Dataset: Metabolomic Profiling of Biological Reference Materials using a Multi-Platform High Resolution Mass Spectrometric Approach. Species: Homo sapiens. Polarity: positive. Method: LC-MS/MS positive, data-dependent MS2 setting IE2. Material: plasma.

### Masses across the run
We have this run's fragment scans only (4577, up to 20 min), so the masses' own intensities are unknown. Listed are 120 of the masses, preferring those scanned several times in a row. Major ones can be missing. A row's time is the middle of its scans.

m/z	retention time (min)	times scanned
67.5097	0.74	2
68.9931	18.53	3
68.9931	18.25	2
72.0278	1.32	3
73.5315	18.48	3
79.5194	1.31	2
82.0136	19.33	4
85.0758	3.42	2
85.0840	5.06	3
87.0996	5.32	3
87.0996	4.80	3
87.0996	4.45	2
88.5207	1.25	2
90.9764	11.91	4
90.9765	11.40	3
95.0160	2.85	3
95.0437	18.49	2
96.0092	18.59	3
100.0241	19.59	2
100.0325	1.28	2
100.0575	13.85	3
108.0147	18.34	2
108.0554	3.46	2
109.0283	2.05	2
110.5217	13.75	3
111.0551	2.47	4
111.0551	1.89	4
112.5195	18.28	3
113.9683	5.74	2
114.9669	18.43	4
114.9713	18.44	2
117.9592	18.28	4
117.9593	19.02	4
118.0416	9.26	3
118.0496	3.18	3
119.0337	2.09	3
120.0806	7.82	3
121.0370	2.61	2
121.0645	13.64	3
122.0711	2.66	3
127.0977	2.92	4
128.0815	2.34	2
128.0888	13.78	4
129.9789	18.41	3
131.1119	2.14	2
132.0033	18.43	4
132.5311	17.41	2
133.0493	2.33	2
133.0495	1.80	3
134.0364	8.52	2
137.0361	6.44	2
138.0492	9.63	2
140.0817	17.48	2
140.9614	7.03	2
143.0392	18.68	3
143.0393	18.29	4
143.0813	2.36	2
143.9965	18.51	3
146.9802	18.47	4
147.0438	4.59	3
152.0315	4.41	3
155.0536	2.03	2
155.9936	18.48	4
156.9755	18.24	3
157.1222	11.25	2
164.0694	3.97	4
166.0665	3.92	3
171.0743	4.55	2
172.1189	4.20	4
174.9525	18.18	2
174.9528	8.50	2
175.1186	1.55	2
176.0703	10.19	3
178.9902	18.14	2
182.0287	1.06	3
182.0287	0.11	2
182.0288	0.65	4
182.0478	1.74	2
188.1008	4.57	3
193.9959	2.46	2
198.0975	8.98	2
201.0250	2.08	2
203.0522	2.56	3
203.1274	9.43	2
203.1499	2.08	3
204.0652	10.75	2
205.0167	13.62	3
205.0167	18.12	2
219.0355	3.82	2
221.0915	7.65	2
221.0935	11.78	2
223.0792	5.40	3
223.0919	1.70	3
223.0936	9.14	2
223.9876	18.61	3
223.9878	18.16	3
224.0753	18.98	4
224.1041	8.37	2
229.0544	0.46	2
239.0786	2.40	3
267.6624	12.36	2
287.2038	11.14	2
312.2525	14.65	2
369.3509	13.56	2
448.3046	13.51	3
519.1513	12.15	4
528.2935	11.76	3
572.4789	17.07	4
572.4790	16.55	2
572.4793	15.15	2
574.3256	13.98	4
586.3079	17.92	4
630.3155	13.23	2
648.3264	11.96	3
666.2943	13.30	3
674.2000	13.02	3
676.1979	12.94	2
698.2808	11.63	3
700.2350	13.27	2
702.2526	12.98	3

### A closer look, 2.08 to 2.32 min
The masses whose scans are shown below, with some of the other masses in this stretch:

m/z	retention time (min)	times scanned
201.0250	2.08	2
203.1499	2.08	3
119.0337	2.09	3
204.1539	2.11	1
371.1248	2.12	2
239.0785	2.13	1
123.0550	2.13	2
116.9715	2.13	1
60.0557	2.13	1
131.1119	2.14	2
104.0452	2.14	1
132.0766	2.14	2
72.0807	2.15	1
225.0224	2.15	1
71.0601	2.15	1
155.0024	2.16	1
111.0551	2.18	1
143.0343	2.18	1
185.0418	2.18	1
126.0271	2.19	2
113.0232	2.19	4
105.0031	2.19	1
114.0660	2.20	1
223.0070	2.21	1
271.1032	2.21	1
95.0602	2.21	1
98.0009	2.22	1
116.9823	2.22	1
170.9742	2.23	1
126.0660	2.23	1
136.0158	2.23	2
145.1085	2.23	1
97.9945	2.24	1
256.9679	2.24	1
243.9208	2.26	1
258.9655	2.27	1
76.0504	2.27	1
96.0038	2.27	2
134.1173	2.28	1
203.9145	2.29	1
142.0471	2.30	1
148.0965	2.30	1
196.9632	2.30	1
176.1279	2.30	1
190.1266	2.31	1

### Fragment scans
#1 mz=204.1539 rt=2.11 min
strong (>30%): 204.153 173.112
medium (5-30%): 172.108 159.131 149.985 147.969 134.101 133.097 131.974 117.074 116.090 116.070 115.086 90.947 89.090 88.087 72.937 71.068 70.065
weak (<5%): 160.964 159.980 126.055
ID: Composition C8H19N4O2+; not identified further. What was isolated is the M+1 isotope of that ion.

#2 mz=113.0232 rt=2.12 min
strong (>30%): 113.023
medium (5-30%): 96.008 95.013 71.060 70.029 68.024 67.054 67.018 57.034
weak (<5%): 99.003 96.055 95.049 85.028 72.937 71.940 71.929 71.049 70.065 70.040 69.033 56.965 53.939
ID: Precursor loses H2O to 95.013, CO to 85.028, CO2 to 69.033, CH2O2 to 67.018. By mass alone: 95.013 C5H3O2+, 85.028 C4H5O2+, 69.033 C4H5O+, 68.024 C2H2N3+, 67.018 C4H3O+, 57.034 C3H5O+.

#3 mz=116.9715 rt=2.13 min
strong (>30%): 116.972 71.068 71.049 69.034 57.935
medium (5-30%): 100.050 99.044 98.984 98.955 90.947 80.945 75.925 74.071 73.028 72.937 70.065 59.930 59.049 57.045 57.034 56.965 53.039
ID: No confident match or formula.

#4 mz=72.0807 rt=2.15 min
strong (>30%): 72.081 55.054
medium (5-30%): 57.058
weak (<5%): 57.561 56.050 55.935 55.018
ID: Likely formula C4H9N ([M+H]+, ion C4H10N+). (p = 0.90).
Structure candidates for C4H9N [M+H]+, most likely first: 0.19 Pyrrolidine, C1CCNC1; 0.04 butan-2-imine, CCC(C)=N; 0.77 not listed
Peaks: 55.054: C4H7+; 56.050: C3H6N+; 72.081: C4H10N+ (precursor)

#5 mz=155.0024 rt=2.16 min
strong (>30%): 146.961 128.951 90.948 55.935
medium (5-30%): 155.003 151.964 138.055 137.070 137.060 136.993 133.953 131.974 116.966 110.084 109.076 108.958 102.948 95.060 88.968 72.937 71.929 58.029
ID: Likely inorganic or metal-containing ion. (p = 0.80)

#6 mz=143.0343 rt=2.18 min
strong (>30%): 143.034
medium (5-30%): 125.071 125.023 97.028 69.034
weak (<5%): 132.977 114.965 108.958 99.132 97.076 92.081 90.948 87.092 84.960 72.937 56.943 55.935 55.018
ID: Likely formula C6H6O4 ([M+H]+, ion C6H7O4+).

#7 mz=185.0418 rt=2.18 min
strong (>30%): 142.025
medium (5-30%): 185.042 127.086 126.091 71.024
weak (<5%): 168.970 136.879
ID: Best ion formula, uncertain: C6H10NaO5+. A better scan would help confirm this.

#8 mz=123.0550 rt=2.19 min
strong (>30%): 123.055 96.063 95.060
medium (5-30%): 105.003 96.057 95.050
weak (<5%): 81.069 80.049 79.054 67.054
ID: Composition C6H7N2O+; not identified further.

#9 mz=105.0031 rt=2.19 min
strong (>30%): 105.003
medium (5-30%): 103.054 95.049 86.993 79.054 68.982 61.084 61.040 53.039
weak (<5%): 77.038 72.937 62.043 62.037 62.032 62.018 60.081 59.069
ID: Precursor loses H2O to 86.993, 2 H2O to 68.982.

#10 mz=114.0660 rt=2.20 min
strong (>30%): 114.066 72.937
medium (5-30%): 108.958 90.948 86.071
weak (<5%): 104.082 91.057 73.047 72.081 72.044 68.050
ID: Composition C4H8N3O+; not identified further. A better scan would help confirm this.

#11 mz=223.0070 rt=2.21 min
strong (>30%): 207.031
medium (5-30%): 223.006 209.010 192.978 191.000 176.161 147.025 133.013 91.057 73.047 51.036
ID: Likely siloxane background ion. (p = 0.95)

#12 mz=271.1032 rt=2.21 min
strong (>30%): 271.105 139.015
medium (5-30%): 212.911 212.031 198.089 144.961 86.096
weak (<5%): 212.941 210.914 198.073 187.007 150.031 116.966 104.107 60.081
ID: Precursor loses C3H9N to 212.031. By mass alone: 104.107 C5H14NO+, 86.096 C5H12N+, 60.081 C3H10N+. Often a marker: 86.096 (leucine or isoleucine immonium); isomers are possible.

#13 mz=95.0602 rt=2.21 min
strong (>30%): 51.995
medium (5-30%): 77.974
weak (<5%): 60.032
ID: Best ion formula, uncertain: C5H7N2+. May be an in-source fragment. Much of the strong signal is not assigned to this ion.

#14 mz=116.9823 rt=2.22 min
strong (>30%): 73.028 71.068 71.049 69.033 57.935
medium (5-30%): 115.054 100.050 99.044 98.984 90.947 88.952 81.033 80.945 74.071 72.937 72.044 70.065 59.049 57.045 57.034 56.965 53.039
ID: Composition CH3ClN2NaO+; not identified further. This ion alone may not settle the call. Much of the strong signal is not assigned to this ion.

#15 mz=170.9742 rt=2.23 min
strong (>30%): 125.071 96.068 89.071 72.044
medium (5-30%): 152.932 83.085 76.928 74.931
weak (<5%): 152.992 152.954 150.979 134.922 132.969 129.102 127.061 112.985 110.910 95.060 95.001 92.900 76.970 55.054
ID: Unknown.

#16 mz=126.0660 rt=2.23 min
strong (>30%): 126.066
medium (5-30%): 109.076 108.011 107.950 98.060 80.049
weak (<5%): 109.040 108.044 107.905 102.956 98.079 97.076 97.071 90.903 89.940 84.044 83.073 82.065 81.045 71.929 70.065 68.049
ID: Likely formula C5H7N3O ([M+H]+, ion C5H8N3O+).

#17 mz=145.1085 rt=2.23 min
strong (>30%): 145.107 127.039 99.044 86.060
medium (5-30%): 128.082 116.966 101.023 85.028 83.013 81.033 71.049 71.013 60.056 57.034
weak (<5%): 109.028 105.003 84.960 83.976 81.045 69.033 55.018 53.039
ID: Likely 4-guanidinobutanamide, NC(=O)CCCN=C(N)N (C5H12N4O, [M+H]+).

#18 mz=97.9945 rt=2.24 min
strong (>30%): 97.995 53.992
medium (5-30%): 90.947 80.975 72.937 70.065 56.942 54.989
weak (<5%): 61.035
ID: Precursor loses HNCO to 54.989.

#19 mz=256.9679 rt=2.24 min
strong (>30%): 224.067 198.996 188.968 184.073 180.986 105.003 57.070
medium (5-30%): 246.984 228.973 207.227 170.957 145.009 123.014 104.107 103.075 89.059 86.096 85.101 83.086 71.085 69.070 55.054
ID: Precursor loses CO to 228.973. By mass alone: 55.054 C4H7+.

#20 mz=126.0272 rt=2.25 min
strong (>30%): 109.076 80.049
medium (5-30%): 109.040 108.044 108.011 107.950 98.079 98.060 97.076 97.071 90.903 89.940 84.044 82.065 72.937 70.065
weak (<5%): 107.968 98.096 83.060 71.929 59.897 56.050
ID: Composition C2H5N3NaO2+; not identified further. This ion alone may not settle the call.

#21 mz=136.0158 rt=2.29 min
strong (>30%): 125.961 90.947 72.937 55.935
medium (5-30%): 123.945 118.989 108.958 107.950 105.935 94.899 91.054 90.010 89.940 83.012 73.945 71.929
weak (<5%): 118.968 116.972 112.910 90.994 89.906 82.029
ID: Likely inorganic or metal-containing ion. (p = 0.80)

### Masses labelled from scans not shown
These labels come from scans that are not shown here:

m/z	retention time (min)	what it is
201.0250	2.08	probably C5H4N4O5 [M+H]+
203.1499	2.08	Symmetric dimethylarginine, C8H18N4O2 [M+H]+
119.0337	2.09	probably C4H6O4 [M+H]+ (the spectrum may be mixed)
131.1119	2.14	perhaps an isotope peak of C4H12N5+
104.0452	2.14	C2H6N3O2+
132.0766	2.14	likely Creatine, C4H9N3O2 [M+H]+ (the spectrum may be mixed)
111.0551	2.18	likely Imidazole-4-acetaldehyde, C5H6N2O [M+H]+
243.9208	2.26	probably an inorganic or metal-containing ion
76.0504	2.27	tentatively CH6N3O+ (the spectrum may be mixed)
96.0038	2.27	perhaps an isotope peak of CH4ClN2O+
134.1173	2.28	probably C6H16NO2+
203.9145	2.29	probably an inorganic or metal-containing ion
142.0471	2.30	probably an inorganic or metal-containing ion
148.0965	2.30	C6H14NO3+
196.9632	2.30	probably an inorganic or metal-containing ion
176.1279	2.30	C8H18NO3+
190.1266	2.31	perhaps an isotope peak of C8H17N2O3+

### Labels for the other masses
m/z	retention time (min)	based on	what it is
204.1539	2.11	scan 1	perhaps an isotope peak of C8H19N4O2+
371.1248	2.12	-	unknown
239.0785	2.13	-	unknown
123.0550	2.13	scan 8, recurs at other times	probably C6H7N2O+ (perhaps background, or a peak's tail)
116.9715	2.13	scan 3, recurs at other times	unknown (perhaps background, or a peak's tail)
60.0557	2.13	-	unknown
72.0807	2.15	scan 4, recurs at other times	probably C4H9N [M+H]+ (perhaps background, or a peak's tail)
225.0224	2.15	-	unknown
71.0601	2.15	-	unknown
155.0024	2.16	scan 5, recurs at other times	probably an inorganic or metal-containing ion (perhaps background, or a peak's tail)
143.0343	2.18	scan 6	probably C6H6O4 [M+H]+
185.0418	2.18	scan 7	tentatively C6H10NaO5+
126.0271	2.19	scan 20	probably C2H5N3NaO2+
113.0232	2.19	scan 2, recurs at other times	unknown (perhaps background, or a peak's tail)
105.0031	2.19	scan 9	unknown
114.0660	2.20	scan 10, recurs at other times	probably C4H8N3O+ (perhaps background, or a peak's tail)
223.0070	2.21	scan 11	probably a siloxane background ion
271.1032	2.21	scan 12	unknown
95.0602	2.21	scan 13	tentatively C5H7N2+ (the spectrum may be mixed)
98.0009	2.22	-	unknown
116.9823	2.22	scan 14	probably CH3ClN2NaO+ (the spectrum may be mixed)
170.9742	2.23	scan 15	unknown
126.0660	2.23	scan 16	probably C5H7N3O [M+H]+
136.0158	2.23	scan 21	probably an inorganic or metal-containing ion
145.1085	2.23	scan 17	likely 4-guanidinobutanamide, C5H12N4O [M+H]+
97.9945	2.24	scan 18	unknown
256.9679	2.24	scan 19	unknown
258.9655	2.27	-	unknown